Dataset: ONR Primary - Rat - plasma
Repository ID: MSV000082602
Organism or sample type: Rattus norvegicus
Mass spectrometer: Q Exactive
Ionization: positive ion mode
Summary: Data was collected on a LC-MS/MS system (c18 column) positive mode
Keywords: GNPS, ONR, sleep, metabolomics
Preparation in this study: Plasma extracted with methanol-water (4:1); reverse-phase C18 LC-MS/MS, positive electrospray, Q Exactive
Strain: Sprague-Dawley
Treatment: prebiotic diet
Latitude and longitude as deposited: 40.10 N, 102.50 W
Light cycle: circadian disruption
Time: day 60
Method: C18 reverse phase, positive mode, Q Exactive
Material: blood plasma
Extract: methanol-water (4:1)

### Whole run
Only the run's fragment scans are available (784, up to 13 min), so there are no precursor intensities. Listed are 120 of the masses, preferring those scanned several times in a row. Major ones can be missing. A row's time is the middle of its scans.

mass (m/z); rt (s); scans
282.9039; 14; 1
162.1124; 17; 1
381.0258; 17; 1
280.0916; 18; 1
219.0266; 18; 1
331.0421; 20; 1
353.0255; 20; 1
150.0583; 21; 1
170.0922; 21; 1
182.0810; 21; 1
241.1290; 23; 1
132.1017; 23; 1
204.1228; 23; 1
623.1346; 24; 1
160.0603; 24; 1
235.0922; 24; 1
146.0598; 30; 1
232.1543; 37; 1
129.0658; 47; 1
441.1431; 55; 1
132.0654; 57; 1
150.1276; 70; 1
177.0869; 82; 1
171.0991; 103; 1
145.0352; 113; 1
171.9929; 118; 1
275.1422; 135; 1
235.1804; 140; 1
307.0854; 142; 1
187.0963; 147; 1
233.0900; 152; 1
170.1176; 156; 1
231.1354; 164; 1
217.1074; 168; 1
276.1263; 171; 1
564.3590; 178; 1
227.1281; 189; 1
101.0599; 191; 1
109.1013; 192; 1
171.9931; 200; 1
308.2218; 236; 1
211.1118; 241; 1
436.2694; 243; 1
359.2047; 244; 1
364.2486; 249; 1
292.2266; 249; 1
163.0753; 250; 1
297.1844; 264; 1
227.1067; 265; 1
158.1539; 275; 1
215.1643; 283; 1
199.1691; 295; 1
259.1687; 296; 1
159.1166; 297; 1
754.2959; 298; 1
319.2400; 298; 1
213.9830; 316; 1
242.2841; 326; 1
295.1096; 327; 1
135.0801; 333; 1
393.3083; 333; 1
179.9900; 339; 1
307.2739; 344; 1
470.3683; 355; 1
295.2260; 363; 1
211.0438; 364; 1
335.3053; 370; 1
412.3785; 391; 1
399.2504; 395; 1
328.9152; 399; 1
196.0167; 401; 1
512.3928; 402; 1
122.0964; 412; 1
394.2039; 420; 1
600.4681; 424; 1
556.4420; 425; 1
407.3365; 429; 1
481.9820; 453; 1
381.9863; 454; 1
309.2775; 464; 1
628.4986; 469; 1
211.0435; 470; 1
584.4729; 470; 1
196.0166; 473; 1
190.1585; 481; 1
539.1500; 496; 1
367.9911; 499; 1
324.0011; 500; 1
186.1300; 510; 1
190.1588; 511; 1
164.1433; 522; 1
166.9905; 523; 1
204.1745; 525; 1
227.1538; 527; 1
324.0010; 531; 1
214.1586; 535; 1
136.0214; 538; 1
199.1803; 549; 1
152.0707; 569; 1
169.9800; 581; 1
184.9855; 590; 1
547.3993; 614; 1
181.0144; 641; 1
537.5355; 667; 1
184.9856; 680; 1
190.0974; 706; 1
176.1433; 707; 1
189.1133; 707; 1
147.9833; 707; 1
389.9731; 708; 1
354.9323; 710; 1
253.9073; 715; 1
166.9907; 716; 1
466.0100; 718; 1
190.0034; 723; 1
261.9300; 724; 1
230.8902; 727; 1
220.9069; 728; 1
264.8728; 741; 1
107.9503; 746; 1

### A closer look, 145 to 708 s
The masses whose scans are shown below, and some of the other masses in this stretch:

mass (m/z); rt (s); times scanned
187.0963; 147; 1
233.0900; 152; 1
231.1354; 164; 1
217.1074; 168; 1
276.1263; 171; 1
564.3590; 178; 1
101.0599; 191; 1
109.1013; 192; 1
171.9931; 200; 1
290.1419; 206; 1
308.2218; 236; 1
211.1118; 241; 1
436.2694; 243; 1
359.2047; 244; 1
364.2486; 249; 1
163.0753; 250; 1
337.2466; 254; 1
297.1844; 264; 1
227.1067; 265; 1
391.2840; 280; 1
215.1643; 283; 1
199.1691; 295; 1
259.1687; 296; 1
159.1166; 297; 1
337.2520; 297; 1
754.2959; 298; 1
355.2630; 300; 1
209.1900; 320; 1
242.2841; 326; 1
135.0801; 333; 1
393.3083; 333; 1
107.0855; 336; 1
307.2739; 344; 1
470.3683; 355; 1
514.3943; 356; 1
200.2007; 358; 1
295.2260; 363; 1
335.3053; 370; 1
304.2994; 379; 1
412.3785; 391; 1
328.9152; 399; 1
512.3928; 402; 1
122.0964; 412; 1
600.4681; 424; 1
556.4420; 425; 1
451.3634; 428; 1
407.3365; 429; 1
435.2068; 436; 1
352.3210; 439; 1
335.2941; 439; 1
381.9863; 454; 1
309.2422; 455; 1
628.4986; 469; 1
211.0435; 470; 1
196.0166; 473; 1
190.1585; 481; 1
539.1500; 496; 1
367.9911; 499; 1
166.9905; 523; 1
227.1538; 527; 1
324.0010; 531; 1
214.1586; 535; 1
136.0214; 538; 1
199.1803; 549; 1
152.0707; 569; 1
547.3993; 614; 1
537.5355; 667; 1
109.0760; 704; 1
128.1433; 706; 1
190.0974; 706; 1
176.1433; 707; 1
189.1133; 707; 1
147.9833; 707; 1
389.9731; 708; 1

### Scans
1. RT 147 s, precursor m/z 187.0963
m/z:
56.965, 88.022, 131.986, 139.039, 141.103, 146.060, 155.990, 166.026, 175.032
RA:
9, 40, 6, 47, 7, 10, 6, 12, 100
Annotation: Unknown.

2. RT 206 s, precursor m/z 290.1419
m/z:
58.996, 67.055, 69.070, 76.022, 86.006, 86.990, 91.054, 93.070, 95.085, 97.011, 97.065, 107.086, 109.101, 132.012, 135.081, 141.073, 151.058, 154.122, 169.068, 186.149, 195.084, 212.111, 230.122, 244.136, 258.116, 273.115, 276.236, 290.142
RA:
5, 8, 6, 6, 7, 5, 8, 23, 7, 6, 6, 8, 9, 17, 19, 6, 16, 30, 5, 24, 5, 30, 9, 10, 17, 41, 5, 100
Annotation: Ion C13H24NO4S+, likely [M+H]+ of C13H23NO4S; structure open. Class: Carboxylic acids and derivatives.
Chance of each structure for C13H23NO4S [M+H]+:
  0.21 COC(=O)CCCCCCCC1NC(C(=O)O)CS1 (in silico)
  0.79 other
Fragment ions:
  58.996: C2H3S+
  67.055: C5H7+
  69.070: C5H9+
  76.022: C2H6NS+
  86.006: C3H4NS+
  86.990: C3H3OS+
  91.054: C7H7+
  93.070: C7H9+
  95.085: C7H11+
  97.011: C5H5S+
  97.065: C6H9O+
  107.086: C8H11+
  109.101: C8H13+
  132.012: C4H6NO2S+
  135.081: C9H11O+
  141.073: C8H13S+
  151.058: C9H11S+
  154.122: C9H16NO+
  169.068: C9H13OS+
  186.149: C10H20NO2+
  195.084: C11H15OS+
  230.122: C11H20NO2S+ (loss of C2H4O2)
  244.136: C12H22NO2S+ (loss of CH2O2)
  258.116: C12H20NO3S+ (loss of CH4O)
  273.115: C13H21O4S+ (loss of NH3)
  290.142: C13H24NO4S+ (precursor)

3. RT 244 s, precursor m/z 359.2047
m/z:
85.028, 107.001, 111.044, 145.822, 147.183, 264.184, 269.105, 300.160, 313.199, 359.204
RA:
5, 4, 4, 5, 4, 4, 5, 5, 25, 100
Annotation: Precursor loses CH2O2 to 313.199.

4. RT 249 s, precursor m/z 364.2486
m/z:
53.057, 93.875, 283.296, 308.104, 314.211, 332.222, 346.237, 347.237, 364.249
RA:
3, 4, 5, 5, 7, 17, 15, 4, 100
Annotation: Ion C21H34NO4+, likely [M+H]+ of C21H33NO4; structure open.
Chance of each structure for C21H33NO4 [M+H]+:
  0.06 CCN1CC2CCC(OC)C34C2CC(C13)C1(O)CC(O)C2CC4C1C2O (in silico)
  0.05 COC1CC2(O)C3CC4C5(C)CCC(O)C4(C4CC1C(O)C42)C3N(C)C5 (in silico)
  0.89 other
Fragment ions:
  314.211: C20H28NO2+
  332.222: C20H30NO3+ (loss of CH4O)
  346.237: C21H32NO3+ (loss of H2O)
  364.249: C21H34NO4+ (precursor)

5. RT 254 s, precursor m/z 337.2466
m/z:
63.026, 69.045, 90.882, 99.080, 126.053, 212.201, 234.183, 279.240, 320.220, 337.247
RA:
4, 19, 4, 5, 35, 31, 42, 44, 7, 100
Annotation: Likely 2-[3-(decanoylamino)propyl-dimethylazaniumyl]acetate, CCCCCCCCCC(=O)NCCC[N+](C)(C)CC(=O)[O-] (C17H34N2O3, [M+Na]+).
Chance of each structure for C17H34N2O3 [M+Na]+:
  0.71 2-[3-(decanoylamino)propyl-dimethylazaniumyl]acetate, CCCCCCCCCC(=O)NCCC[N+](C)(C)CC(=O)[O-]
  0.29 other
Fragment ions:
  69.045: C3H5N2+
  99.080: C6H11O+
  126.053: C4H9NNaO2+
  212.201: C13H26NO+ (*CCCNC(=O)CCCCCCCCC)
  234.183: C13H25NNaO+
  279.240: C15H32N2NaO+ (*[N+](C)(C)CCCNC(=O)CCCCCCCCC)
  320.220: C17H31NNaO3+ (loss of NH3)
  337.247: C17H34N2NaO3+ (precursor)

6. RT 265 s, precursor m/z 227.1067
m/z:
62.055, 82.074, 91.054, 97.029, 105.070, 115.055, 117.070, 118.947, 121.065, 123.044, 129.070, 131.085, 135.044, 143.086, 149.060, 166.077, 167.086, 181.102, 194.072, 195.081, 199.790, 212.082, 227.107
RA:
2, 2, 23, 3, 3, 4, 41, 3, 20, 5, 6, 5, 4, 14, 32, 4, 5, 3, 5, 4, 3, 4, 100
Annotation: Composition C15H15O2+; not identified further.
Fragment ions:
  91.054: C7H7+
  97.029: C5H5O2+
  105.070: C8H9+
  115.055: C9H7+
  117.070: C9H9+
  121.065: C8H9O+
  123.044: C7H7O2+
  129.070: C10H9+ (loss of C5H6O2)
  131.085: C10H11+ (loss of C5H4O2)
  135.044: C8H7O2+ (loss of C7H8)
  143.086: C11H11+ (loss of C4H4O2)
  149.060: C9H9O2+ (loss of C6H6)
  166.077: C13H10+•
  167.086: C13H11+ (loss of C2H4O2)
  181.102: C14H13+ (loss of CH2O2)
  194.072: C14H10O+•
  195.081: C14H11O+ (loss of CH4O)
  227.107: C15H15O2+ (precursor)

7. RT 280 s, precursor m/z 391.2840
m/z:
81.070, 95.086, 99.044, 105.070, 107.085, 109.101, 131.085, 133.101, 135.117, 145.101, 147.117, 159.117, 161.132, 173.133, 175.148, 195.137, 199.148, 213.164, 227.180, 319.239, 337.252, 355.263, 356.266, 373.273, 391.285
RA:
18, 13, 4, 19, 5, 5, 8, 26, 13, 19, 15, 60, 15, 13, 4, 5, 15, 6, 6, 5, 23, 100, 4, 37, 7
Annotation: Composition C24H39O4+; not identified further. Class: Steroids and steroid derivatives.
Fragment ions:
  81.070: C6H9+
  95.086: C7H11+
  99.044: C5H7O2+
  105.070: C8H9+
  107.085: C8H11+
  109.101: C8H13+
  131.085: C10H11+
  133.101: C10H13+
  135.117: C10H15+
  145.101: C11H13+
  147.117: C11H15+
  159.117: C12H15+
  161.132: C12H17+
  173.133: C13H17+
  175.148: C13H19+
  195.137: C12H19O2+
  199.148: C15H19+
  213.164: C16H21+
  227.180: C17H23+
  337.252: C24H33O+ (loss of 3 H2O)
  355.263: C24H35O2+ (loss of 2 H2O)
  373.273: C24H37O3+ (loss of H2O)
  391.285: C24H39O4+ (precursor)

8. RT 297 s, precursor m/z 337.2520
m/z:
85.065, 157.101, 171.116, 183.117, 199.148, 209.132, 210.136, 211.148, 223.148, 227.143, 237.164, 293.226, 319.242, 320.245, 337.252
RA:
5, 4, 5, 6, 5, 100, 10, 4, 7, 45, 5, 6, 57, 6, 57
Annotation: Tentative composition C24H33O+.
Fragment ions:
  85.065: C5H9O+
  157.101: C12H13+
  171.116: C13H15+
  183.117: C14H15+
  199.148: C15H19+
  209.132: C16H17+
  211.148: C16H19+
  223.148: C17H19+
  227.143: C16H19O+
  237.164: C18H21+
  293.226: C22H29+ (loss of C2H4O)
  319.242: C24H31+ (loss of H2O)
  337.252: C24H33O+ (precursor)

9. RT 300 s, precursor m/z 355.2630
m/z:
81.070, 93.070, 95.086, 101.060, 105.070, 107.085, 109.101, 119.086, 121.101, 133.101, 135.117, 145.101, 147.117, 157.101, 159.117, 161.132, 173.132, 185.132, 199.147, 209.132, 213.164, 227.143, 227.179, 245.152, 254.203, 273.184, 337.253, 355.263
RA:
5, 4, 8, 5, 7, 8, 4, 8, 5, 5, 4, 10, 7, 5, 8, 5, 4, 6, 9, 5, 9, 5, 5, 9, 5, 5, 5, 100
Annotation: Composition C24H35O2+; not identified further.
Chance of each structure for C24H38O4 [M+H-2H2O]+:
  0.33 Apocholic acid, CC(CCC(=O)O)C1CCC2=C3CCC4CC(O)CCC4(C)C3CC(O)C21C
  0.11 CC(CCC(=O)O)C1CCC2C3C(O)CC4CCC=CC4(C)C3CC(O)C12C
  0.56 other
Fragment ions:
  81.070: C6H9+
  93.070: C7H9+
  95.086: C7H11+
  101.060: C5H9O2+
  105.070: C8H9+
  107.085: C8H11+
  109.101: C8H13+
  119.086: C9H11+
  121.101: C9H13+
  133.101: C10H13+
  135.117: C10H15+
  145.101: C11H13+
  147.117: C11H15+
  157.101: C12H13+
  159.117: C12H15+
  161.132: C12H17+
  173.132: C13H17+
  185.132: C14H17+
  199.147: C15H19+
  209.132: C16H17+
  213.164: C16H21+
  227.143: C16H19O+
  227.179: C17H23+
  254.203: C19H26+•
  273.184: C18H25O2+ (loss of C6H10)
  337.253: C24H33O+ (loss of H2O)
  355.263: C24H35O2+ (precursor)

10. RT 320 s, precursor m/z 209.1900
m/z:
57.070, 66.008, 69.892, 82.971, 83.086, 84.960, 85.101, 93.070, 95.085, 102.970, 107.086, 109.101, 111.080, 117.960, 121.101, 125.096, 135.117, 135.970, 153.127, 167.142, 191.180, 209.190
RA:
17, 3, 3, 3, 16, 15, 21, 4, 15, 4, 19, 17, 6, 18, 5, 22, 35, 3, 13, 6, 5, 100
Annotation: Composition C14H25O+; not identified further.
Fragment ions:
  57.070: C4H9+
  83.086: C6H11+
  85.101: C6H13+
  93.070: C7H9+
  95.085: C7H11+
  107.086: C8H11+
  109.101: C8H13+
  111.080: C7H11O+ (loss of C7H14)
  121.101: C9H13+ (loss of C5H12O)
  125.096: C8H13O+ (loss of C6H12)
  135.117: C10H15+ (loss of C4H10O)
  153.127: C10H17O+ (loss of C4H8)
  167.142: C11H19O+ (loss of C3H6)
  191.180: C14H23+ (loss of H2O)
  209.190: C14H25O+ (precursor)

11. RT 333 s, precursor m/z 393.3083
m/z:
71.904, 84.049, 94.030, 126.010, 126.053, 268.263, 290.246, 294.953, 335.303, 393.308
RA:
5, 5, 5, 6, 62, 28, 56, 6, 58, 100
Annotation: Likely Myristamidopropyl betaine, CCCCCCCCCCCCCC(=O)NCCC[N+](C)(C)CC(=O)[O-] or a close isomer (C21H42N2O3, [M+Na]+). Class: Carboxylic acids and derivatives.
Fragment ions:
  126.053: C4H9NNaO2+
  268.263: C17H34NO+
  290.246: C17H33NNaO+
  335.303: C19H40N2NaO+ (loss of C2H2O2)
  393.308: C21H42N2NaO3+ (precursor)

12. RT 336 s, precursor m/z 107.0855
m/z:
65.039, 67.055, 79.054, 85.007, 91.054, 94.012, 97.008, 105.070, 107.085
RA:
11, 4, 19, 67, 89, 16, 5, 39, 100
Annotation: Composition C8H11+; not identified further.

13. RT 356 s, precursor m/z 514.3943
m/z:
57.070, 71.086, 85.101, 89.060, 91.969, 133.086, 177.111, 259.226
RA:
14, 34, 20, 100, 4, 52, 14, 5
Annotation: Ion C25H56NO9+, likely [M+NH4]+ of C25H52O9; structure open.
Chance of each structure for C25H52O9 [M+NH4]+:
  0.46 CCCCCCCCCOCCOCCOCCOCCOCCOCCOCCOCCO
  0.03 CC(C)CCCCCCOCCOCCOCCOCCOCCOCCOCCOCCO (in silico)
  0.51 other
Fragment ions:
  57.070: C4H9+
  71.086: C5H11+
  85.101: C6H13+
  89.060: C4H9O2+
  133.086: C6H13O3+
  177.111: C8H17O4+
  259.226: C15H31O3+

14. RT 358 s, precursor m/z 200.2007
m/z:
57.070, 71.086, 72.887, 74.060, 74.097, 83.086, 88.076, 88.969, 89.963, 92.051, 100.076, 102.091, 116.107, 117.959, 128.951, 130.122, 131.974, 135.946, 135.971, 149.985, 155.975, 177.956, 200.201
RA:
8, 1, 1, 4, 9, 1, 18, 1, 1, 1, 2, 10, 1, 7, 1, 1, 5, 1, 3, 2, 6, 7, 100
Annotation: Ion C12H26NO+, likely [M+H]+ of C12H25NO; structure open. Class: Fatty Acyls.
Chance of each structure for C12H25NO [M+H]+:
  0.09 N,N-diethyloctanamide, CCCCCCCC(=O)N(CC)CC
  0.07 Dodecanamide, CCCCCCCCCCCC(N)=O
  0.84 other
Fragment ions:
  57.070: C4H9+
  71.086: C5H11+
  74.060: C3H8NO+
  74.097: C4H12N+
  83.086: C6H11+
  88.076: C4H10NO+
  100.076: C5H10NO+
  102.091: C5H12NO+ (loss of C7H14)
  116.107: C6H14NO+ (loss of C6H12)
  130.122: C7H16NO+ (loss of C5H10)
  200.201: C12H26NO+ (precursor)

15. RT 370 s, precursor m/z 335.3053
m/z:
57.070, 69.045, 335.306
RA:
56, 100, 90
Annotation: Composition C21H39N2O+; not identified further.
Chance of each structure for C21H38N2O [M+H]+:
  0.05 1-imidazol-1-yloctadecan-1-one, CCCCCCCCCCCCCCCCCC(=O)n1ccnc1
  0.04 1-(3-cyclohexyl-3-nonoxypropyl)imidazole, CCCCCCCCCOC(CCn1ccnc1)C1CCCCC1
  0.03 1-(1H-imidazol-2-yl)octadecan-1-one, CCCCCCCCCCCCCCCCCC(=O)c1ncc[nH]1
  0.88 other
Fragment ions:
  57.070: C4H9+
  69.045: C3H5N2+
  335.306: C21H39N2O+ (precursor)

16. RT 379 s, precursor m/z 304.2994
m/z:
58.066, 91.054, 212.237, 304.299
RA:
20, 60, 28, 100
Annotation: Composition C21H38N+; not identified further. Class: Benzene and substituted derivatives.
Fragment ions:
  58.066: C3H8N+
  91.054: C7H7+
  212.237: C14H30N+ (loss of C7H8)
  304.299: C21H38N+ (precursor)

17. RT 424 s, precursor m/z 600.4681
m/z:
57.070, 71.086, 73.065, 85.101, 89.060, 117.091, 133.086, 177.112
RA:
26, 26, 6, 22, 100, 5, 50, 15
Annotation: [M+NH4]+ of Polidocanol (C30H62O10); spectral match. CCCCCCCCCCCCOCCOCCOCCOCCOCCOCCOCCOCCOCCO Chain isomers are possible.
Fragment ions:
  57.070: C4H9+
  71.086: C5H11+
  73.065: C4H9O+
  85.101: C6H13+
  89.060: C4H9O2+
  117.091: C6H13O2+
  133.086: C6H13O3+
  177.112: C8H17O4+

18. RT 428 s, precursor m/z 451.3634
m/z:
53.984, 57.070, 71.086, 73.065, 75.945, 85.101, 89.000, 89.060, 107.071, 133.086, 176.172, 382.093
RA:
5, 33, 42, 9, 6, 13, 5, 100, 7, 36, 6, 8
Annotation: [M+H]+ of C24H50O7; a weak lead is Hexaethylene glycol monododecyl ether, CCCCCCCCCCCCOCCOCCOCCOCCOCCOCCO or something close to it. Class: Organooxygen compounds.
Fragment ions:
  57.070: C4H9+
  71.086: C5H11+
  73.065: C4H9O+
  85.101: C6H13+
  107.071: C4H11O3+

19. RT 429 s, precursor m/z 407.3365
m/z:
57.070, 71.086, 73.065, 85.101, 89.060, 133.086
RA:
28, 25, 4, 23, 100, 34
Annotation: C22H46O6, seen as [M+H]+. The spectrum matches Laureth-5, CCCCCCCCCCCCOCCOCCOCCOCCOCCO (MSI level 2). The spectrum does not place double bonds or branches.
Fragment ions:
  57.070: C4H9+
  71.086: C5H11+
  73.065: C4H9O+
  85.101: C6H13+

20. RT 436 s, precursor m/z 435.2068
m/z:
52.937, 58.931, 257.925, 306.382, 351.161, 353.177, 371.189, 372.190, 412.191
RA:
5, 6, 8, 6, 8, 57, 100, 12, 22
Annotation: Candidate ion formulas, none certain: C29H27N2O2+, score 0.37.

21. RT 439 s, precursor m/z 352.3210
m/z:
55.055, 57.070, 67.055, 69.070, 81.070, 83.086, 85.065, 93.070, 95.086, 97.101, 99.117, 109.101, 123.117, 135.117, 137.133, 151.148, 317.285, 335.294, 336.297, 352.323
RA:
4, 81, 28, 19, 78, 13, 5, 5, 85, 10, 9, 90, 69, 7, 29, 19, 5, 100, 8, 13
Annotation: Composition C22H42NO2+; not identified further. Class: Fatty Acyls.
Fragment ions:
  55.055: C4H7+
  57.070: C4H9+
  67.055: C5H7+
  69.070: C5H9+
  81.070: C6H9+
  83.086: C6H11+
  85.065: C5H9O+
  93.070: C7H9+
  95.086: C7H11+
  97.101: C7H13+
  99.117: C7H15+
  109.101: C8H13+
  123.117: C9H15+
  135.117: C10H15+
  137.133: C10H17+
  151.148: C11H19+
  317.285: C22H37O+ (loss of H2O + NH3)
  335.294: C22H39O2+ (loss of NH3)
  352.323: C22H42NO2+ (precursor)

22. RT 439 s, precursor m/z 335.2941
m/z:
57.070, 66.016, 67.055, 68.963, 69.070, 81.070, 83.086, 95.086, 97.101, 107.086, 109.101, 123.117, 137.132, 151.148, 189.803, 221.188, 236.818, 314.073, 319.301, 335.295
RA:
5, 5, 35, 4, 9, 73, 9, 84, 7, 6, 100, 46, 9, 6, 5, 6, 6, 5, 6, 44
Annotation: Composition C22H39O2+; not identified further.
Fragment ions:
  57.070: C4H9+
  67.055: C5H7+
  69.070: C5H9+
  81.070: C6H9+
  83.086: C6H11+
  95.086: C7H11+
  97.101: C7H13+
  107.086: C8H11+
  109.101: C8H13+
  123.117: C9H15+
  137.132: C10H17+
  151.148: C11H19+
  335.295: C22H39O2+ (precursor)

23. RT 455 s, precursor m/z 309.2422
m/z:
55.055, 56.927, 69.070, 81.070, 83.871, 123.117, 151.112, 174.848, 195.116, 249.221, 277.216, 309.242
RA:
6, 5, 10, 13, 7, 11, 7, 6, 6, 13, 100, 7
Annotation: Composition C19H33O3+; not identified further.
Fragment ions:
  55.055: C4H7+
  69.070: C5H9+
  81.070: C6H9+
  123.117: C9H15+
  151.112: C10H15O+
  249.221: C17H29O+ (loss of C2H4O2)
  277.216: C18H29O2+ (loss of CH4O)
  309.242: C19H33O3+ (precursor)

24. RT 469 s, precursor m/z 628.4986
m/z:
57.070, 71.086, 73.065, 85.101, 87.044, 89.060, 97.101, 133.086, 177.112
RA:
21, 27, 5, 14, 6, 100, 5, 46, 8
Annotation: Level 3: related to the [M+NH4]+ ion of Polidocanol, CCCCCCCCCCCCOCCOCCOCCOCCOCCOCCOCCOCCOCCO, with +C2H4 (+28.0313 Da). Ion C32H70NO10+, neutral C32H66O10. Suggests C2H4 more (chain two carbons longer, or two methyls). The formula is firmer than the structure.
Fragment ions:
  57.070: C4H9+
  71.086: C5H11+
  73.065: C4H9O+
  85.101: C6H13+
  87.044: C4H7O2+
  89.060: C4H9O2+
  97.101: C7H13+
  133.086: C6H13O3+
  177.112: C8H17O4+

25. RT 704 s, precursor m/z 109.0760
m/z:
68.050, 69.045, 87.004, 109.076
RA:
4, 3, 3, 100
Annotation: Composition C6H9N2+; not identified further.
Fragment ions:
  68.050: C4H6N+ (loss of C2H3N)
  69.045: C3H5N2+ (loss of C3H4)
  109.076: C6H9N2+ (precursor)

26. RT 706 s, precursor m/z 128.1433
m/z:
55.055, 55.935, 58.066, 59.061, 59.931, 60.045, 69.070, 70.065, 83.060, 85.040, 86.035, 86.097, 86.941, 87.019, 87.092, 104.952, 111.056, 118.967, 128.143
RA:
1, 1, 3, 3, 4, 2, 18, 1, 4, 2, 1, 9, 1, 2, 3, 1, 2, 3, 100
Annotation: Ion C8H18N+, likely [M+H]+ of C8H17N; structure open.
Fragment ions:
  55.055: C4H7+ (loss of C4H11N)
  58.066: C3H8N+ (loss of C5H10)
  69.070: C5H9+ (loss of C3H9N)
  70.065: C4H8N+ (loss of C4H10)
  86.097: C5H12N+ (loss of C3H6)
  128.143: C8H18N+ (precursor)

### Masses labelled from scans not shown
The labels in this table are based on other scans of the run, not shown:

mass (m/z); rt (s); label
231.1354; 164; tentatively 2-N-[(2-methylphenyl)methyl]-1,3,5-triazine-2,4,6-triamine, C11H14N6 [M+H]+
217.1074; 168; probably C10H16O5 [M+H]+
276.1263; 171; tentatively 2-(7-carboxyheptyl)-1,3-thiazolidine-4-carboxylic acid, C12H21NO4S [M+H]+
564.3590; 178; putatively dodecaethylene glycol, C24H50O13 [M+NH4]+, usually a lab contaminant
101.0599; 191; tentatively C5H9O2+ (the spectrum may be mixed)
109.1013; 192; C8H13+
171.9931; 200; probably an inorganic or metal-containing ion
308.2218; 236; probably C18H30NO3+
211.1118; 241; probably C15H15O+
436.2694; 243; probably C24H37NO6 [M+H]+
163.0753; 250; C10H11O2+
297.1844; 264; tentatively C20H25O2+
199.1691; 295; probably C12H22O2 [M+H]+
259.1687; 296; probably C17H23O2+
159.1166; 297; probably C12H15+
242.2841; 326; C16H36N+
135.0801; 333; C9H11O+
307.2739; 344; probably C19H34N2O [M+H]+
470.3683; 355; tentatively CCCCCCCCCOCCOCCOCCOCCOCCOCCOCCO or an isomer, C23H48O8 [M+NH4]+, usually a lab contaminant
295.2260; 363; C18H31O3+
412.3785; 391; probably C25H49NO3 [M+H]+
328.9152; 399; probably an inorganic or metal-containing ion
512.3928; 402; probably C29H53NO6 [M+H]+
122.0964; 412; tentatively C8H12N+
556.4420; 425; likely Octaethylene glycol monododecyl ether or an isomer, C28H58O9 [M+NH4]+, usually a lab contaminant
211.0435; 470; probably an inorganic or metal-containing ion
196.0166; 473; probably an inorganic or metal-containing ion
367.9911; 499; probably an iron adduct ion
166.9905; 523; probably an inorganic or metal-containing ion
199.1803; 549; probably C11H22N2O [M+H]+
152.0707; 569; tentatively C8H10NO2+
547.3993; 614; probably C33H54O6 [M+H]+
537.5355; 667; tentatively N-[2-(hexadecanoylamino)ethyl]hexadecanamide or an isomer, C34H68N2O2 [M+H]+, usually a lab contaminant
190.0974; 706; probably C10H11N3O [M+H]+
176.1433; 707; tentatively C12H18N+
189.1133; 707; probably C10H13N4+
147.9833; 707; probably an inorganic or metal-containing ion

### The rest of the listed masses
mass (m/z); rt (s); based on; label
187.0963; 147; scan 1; no label
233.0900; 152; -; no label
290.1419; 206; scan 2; probably C13H23NO4S [M+H]+
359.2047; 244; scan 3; no label
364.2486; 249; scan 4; probably C21H33NO4 [M+H]+
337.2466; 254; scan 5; likely 2-[3-(decanoylamino)propyl-dimethylazaniumyl]acetate, C17H34N2O3 [M+Na]+, usually a lab contaminant
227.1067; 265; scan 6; C15H15O2+
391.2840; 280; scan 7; C24H39O4+
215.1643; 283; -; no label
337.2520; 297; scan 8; tentatively C24H33O+
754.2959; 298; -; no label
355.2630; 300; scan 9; C24H35O2+
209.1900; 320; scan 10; C14H25O+
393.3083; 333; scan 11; likely Myristamidopropyl betaine or an isomer, C21H42N2O3 [M+Na]+, usually a lab contaminant
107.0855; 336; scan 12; probably C8H11+
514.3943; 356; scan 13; probably C25H52O9 [M+NH4]+
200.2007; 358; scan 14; probably C12H25NO [M+H]+
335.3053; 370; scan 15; C21H39N2O+
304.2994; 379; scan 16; C21H38N+
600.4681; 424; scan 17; putatively Polidocanol or an isomer, C30H62O10 [M+NH4]+, usually a lab contaminant
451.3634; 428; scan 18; tentatively Hexaethylene glycol monododecyl ether or an isomer, C24H50O7 [M+H]+, usually a lab contaminant
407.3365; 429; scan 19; putatively Laureth-5 or an isomer, C22H46O6 [M+H]+, usually a lab contaminant
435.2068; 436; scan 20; no label
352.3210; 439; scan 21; C22H42NO2+
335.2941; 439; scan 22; C22H39O2+
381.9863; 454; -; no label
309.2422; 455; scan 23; C19H33O3+
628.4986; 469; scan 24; probably C32H66O10 [M+NH4]+, in a PEG-type series, so probably a contaminant
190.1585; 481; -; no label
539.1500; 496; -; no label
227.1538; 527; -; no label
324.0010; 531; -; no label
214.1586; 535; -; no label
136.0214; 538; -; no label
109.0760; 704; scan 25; C6H9N2+
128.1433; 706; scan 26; probably C8H17N [M+H]+
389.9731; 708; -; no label